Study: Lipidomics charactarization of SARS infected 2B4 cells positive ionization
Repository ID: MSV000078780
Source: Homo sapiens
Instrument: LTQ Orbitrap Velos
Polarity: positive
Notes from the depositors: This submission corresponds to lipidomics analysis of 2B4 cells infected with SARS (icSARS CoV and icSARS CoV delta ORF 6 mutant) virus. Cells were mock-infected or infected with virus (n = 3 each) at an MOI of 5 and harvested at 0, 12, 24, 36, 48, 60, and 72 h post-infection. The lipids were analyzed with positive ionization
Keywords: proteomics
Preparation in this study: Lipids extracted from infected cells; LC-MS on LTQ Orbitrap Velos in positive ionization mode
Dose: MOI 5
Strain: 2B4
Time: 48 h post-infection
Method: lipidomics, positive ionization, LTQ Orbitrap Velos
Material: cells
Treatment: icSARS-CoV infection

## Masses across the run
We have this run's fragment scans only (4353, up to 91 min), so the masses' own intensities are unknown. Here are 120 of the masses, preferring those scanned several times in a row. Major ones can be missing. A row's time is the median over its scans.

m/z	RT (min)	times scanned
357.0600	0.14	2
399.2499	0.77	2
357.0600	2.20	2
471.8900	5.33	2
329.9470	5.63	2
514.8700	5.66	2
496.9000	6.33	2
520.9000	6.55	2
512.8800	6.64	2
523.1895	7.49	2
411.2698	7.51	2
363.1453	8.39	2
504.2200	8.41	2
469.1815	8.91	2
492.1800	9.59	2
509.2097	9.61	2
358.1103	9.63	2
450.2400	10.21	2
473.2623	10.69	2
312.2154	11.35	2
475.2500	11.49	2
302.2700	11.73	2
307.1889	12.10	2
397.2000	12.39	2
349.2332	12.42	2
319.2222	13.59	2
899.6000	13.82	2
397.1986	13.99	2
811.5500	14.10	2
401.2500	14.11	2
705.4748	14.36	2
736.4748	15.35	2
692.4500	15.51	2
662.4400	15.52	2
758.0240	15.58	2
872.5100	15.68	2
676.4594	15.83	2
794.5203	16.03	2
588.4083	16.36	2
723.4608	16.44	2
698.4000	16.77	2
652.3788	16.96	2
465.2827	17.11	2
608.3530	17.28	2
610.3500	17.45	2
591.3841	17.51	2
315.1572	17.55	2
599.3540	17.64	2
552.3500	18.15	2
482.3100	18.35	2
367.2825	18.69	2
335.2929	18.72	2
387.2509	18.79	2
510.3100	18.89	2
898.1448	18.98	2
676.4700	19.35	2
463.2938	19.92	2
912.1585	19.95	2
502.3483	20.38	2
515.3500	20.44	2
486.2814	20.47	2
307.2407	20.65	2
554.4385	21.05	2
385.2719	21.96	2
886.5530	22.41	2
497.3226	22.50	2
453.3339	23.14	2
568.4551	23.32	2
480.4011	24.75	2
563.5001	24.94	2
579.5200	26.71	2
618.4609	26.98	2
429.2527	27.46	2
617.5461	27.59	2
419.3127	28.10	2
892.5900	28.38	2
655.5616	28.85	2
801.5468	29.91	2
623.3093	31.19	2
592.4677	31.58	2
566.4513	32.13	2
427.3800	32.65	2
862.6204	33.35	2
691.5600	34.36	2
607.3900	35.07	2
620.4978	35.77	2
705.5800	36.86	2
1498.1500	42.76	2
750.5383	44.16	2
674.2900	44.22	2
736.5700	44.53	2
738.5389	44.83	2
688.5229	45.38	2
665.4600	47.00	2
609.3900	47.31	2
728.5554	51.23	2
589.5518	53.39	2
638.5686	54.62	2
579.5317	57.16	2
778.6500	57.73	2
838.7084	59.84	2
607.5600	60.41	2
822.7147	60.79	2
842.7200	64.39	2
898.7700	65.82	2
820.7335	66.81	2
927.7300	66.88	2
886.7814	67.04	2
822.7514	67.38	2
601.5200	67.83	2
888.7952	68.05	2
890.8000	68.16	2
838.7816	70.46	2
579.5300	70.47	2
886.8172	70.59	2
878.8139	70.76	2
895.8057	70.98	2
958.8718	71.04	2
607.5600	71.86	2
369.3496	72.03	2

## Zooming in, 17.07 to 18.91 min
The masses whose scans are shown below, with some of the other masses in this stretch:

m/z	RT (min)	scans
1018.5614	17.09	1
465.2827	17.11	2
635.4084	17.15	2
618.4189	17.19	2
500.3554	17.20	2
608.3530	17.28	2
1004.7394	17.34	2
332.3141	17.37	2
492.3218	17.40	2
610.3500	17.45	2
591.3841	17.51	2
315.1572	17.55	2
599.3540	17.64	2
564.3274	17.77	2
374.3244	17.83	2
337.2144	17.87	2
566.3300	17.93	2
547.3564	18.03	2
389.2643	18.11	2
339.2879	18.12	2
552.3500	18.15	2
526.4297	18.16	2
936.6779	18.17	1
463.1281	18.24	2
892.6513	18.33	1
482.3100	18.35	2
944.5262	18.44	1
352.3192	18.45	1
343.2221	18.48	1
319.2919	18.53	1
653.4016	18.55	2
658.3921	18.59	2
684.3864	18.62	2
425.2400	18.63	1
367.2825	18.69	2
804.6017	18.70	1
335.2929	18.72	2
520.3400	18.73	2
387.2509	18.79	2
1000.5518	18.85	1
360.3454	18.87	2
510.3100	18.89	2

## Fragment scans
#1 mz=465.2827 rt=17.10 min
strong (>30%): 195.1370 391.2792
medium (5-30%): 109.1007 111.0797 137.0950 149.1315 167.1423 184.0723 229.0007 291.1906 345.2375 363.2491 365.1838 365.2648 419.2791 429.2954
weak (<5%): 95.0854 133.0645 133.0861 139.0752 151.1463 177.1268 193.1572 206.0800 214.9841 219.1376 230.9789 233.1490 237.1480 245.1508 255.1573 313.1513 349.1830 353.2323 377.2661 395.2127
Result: By mass alone: 167.1423 C11H19O+, 149.1315 C11H17+, 111.0797 C7H11O+, 109.1007 C8H13+. No formula scored well. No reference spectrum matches.

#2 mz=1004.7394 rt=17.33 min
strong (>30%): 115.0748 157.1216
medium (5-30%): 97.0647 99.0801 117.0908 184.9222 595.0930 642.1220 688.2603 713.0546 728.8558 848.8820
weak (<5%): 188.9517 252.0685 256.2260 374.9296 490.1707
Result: By mass alone: 157.1216 C9H17O2+, 117.0908 C6H13O2+, 115.0748 C6H11O2+, 99.0801 C6H11O+, 97.0647 C6H9O+. No formula scored well. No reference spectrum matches.

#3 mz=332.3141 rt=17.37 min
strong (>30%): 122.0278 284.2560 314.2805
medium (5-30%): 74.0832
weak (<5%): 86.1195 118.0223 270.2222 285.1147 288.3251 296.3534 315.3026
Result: Best ion formula, uncertain: C19H42NO3+. This scan alone may not settle the call. Confidence 0.71.
Peaks: 284.2560 C17H34NO2+
Structure candidates for C19H38O3 [M+NH4]+, most likely first: methyl 8-hydroxyoctadecanoate, CCCCCCCCCCC(O)CCCCCCC(=O)OC (0.08) | methyl 10-hydroxyoctadecanoate, CCCCCCCCC(O)CCCCCCCCC(=O)OC (0.05) | methyl (9R)-9-hydroxyoctadecanoate, CCCCCCCCCC(O)CCCCCCCC(=O)OC (0.04) | Octadecanoic acid, 7-hydroxy-, methyl ester, CCCCCCCCCCCC(O)CCCCCC(=O)OC (0.04) | methyl 13-hydroxyoctadecanoate, CCCCCC(O)CCCCCCCCCCCC(=O)OC (0.03) | none of these (0.76)

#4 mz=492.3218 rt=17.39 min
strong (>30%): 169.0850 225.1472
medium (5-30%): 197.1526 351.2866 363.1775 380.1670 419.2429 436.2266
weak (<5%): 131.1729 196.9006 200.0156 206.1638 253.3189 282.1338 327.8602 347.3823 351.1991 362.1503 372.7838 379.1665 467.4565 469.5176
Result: Best ion formula, uncertain: C28H47NO4P+. This scan alone may not settle the call.

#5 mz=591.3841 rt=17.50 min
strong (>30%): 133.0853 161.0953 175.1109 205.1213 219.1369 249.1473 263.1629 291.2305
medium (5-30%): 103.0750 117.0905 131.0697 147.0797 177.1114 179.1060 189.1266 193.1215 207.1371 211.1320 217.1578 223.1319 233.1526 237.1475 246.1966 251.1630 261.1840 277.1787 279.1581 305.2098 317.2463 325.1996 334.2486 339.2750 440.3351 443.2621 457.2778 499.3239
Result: By mass alone: 133.0853 C6H13O3+, 131.0697 C6H11O3+, 117.0905 C6H13O2+, 103.0750 C5H11O2+. Formula candidates: C34H55O8+ 0.18. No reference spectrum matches.

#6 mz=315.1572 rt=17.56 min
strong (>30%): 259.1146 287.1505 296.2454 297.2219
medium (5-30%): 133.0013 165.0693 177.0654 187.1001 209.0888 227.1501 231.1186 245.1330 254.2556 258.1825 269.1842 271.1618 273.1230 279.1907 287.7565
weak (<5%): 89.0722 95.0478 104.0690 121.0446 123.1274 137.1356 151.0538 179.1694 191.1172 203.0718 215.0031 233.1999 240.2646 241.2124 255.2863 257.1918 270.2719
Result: Best ion formula, uncertain: C19H23O4+. This scan alone may not settle the call.

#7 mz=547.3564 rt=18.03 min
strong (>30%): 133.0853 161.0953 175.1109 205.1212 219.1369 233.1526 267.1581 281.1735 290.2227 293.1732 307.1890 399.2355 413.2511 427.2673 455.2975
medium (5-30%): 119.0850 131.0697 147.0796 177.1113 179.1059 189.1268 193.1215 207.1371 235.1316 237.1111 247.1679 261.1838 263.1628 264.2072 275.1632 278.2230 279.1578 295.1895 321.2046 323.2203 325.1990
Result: By mass alone: 133.0853 C6H13O3+, 131.0697 C6H11O3+, 119.0850 C9H11+. Formula candidates: C27H51N2O9+ 0.36. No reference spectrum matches.

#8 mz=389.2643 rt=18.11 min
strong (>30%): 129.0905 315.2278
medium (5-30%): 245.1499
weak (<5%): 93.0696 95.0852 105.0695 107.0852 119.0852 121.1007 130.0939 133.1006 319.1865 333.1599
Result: By mass alone: 129.0905 C7H13O2+. Formula candidates: C22H38NaO4+ 0.17. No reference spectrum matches.

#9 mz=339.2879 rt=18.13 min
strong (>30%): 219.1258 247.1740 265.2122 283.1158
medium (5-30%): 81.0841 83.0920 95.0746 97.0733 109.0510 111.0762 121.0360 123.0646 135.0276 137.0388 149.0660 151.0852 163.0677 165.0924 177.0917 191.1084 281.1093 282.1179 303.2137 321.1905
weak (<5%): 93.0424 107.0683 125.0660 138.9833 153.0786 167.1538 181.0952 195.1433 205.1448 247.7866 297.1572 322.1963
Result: The ion is C21H39O3+. This scan alone may not settle the call. Much of the strong signal is not assigned to this ion.

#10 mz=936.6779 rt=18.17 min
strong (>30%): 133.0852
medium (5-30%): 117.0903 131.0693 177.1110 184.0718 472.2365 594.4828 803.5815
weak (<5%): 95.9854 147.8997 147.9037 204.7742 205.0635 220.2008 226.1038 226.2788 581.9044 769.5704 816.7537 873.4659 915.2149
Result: By mass alone: 133.0852 C6H13O3+, 117.0903 C6H13O2+. No formula scored well. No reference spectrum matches.

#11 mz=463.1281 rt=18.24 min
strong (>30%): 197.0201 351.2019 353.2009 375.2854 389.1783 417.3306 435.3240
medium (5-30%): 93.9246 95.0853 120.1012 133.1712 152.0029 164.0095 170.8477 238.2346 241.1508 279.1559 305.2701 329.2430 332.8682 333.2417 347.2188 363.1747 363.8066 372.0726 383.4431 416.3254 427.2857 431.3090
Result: By mass alone: 120.1012 C5H14NO2+, 95.0853 C7H11+. No formula scored well. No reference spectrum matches.

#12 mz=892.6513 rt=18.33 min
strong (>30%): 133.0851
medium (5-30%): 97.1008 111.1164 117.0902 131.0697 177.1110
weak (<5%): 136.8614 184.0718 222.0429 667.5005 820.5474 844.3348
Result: Tentatively CCCCCCCCCCCCCCOCCOCCOCCOCCOCCOCCOCCOCCOCCOCCOCCOCCOCCOCCOCCO or a related isomer (C44H90O16, [M+NH4]+). Confidence 0.51. Likely class: Organooxygen compounds.
Peaks: 97.1008 C7H13+ | 111.1164 C8H15+ | 117.0902 C6H13O2+ | 131.0697 C6H11O3+ | 133.0851 C6H13O3+ | 177.1110 C8H17O4+
Structure candidates for C44H90O16 [M+NH4]+, most likely first: CCCCCCCCCCCCCCOCCOCCOCCOCCOCCOCCOCCOCCOCCOCCOCCOCCOCCOCCOCCO (0.36) | none of these (0.64)

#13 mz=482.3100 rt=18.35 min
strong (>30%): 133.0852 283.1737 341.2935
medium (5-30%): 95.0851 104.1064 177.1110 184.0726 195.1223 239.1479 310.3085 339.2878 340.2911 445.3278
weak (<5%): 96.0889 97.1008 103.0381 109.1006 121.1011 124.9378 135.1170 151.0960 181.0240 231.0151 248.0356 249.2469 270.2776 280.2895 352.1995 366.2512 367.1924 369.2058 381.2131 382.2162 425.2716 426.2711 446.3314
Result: Precursor loses C2H8NO4P to 341.2935. By mass alone: 133.0852 C6H13O3+, 104.1064 C5H14NO+, 95.0851 C7H11+. No formula scored well. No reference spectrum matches.

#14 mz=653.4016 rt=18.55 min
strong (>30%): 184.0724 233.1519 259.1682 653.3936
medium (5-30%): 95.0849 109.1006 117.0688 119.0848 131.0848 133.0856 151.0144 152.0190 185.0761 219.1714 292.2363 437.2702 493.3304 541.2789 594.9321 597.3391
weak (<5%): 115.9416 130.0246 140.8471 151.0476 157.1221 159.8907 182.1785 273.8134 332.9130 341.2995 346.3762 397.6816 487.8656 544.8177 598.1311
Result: By mass alone: 133.0856 C6H13O3+, 131.0848 C10H11+, 119.0848 C9H11+, 117.0688 C9H9+, 109.1006 C8H13+, 95.0849 C7H11+. No formula scored well. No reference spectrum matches.

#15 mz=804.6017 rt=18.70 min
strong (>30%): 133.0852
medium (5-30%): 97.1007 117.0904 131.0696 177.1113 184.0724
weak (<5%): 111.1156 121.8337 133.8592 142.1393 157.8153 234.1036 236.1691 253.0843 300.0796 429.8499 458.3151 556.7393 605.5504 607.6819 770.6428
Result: C40H86NO14+; most likely C40H82O14 as [M+NH4]+. No structure assigned. Confidence 0.85. Likely class: Organooxygen compounds.
Peaks: 97.1007 C7H13+ | 117.0904 C6H13O2+ | 131.0696 C6H11O3+ | 133.0852 C6H13O3+ | 177.1113 C8H17O4+
Structure candidates for C40H82O14 [M+NH4]+, most likely first: CCCCCCCCCCCCCCOCCOCCOCCOCCOCCOCCOCCOCCOCCOCCOCCOCCOCCO (0.51) | none of these (0.49)

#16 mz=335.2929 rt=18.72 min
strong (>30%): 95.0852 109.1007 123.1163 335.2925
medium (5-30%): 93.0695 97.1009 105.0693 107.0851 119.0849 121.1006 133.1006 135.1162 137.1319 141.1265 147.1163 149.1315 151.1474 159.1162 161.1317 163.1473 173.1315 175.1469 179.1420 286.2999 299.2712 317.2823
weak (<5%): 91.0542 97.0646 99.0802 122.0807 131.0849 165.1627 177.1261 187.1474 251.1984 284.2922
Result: C22H39O2+; most likely C22H38O2 as [M+H]+. No structure assigned. Confidence 0.83.
Peaks: 93.0695 C7H9+ | 95.0852 C7H11+ | 97.0646 C6H9O+ | 97.1009 C7H13+ | 105.0693 C8H9+ | 107.0851 C8H11+ | 109.1007 C8H13+ | 119.0849 C9H11+ | 121.1006 C9H13+ | 123.1163 C9H15+ | 133.1006 C10H13+ | 135.1162 C10H15+ | 137.1319 C10H17+ | 141.1265 C9H17O+ | 147.1163 C11H15+ | 149.1315 C11H17+ | 151.1474 C11H19+ | 159.1162 C12H15+ | 161.1317 C12H17+ | 163.1473 C12H19+ | 165.1627 C12H21+ | 173.1315 C13H17+ | 175.1469 C13H19+ | 179.1420 C12H19O+ | 299.2712 C22H35+ (2 H2O lost) | 317.2823 C22H37O+ (H2O lost) | 335.2925 precursor

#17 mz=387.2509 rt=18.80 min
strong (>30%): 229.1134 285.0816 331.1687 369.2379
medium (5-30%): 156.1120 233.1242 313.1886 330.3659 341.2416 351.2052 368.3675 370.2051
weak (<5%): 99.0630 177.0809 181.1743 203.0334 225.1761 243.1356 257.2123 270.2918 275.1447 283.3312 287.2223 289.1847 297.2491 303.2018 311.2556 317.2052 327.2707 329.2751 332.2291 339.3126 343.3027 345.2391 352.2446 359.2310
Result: Best ion formula, uncertain: C24H35O4+. This scan alone may not settle the call. Much of the strong signal is not assigned to this ion.

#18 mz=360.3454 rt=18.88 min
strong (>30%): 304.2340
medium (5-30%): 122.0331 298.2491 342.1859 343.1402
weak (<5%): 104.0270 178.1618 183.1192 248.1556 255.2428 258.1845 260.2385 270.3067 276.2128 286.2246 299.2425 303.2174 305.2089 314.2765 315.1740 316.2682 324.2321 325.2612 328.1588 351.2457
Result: Best ion formula, uncertain: C21H46NO3+. Much of the strong signal is not assigned to this ion.

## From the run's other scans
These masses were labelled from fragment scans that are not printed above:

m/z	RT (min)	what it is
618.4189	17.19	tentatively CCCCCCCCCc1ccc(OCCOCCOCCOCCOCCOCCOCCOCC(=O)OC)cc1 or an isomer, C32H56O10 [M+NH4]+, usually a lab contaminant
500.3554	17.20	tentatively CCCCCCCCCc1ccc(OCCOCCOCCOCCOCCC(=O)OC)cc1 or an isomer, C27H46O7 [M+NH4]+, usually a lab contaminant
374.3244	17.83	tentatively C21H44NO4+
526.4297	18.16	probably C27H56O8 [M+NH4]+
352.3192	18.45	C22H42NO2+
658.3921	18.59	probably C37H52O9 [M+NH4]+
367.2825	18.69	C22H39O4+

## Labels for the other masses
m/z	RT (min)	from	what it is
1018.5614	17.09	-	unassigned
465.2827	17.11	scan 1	unassigned
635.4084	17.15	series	probably an ethoxylated polymer, in a series with steps of C2H4O
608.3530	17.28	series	probably an ethoxylated polymer, in a series with steps of C2H4O
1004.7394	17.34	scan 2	unassigned
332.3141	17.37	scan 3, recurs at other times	tentatively C19H42NO3+ (perhaps background, or a peak's tail)
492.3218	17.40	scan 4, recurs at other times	tentatively C28H47NO4P+ (perhaps background, or a peak's tail)
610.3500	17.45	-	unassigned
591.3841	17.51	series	probably an ethoxylated polymer, in a series with steps of C2H4O
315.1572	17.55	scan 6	tentatively C19H23O4+
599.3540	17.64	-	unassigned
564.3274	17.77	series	probably an ethoxylated polymer, in a series with steps of C2H4O
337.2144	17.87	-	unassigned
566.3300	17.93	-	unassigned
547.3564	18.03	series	probably an ethoxylated polymer, in a series with steps of C2H4O
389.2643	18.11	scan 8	unassigned
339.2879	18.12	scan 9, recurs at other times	probably C21H39O3+ (the spectrum may be mixed) (perhaps background, or a peak's tail)
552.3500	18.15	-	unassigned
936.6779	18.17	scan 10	unassigned
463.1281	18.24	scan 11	unassigned
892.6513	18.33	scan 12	tentatively CCCCCCCCCCCCCCOCCOCCOCCOCCOCCOCCOCCOCCOCCOCCOCCOCCOCCOCCOCCO or an isomer, C44H90O16 [M+NH4]+, usually a lab contaminant
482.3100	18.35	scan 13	unassigned
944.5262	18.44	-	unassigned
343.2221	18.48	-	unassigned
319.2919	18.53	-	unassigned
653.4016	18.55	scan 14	unassigned
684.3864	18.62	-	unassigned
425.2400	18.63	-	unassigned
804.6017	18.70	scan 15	probably C40H82O14 [M+NH4]+
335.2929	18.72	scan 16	probably C22H38O2 [M+H]+
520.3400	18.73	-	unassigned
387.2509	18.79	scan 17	tentatively C24H35O4+ (the spectrum may be mixed)
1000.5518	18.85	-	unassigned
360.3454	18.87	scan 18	tentatively C21H46NO3+ (the spectrum may be mixed)
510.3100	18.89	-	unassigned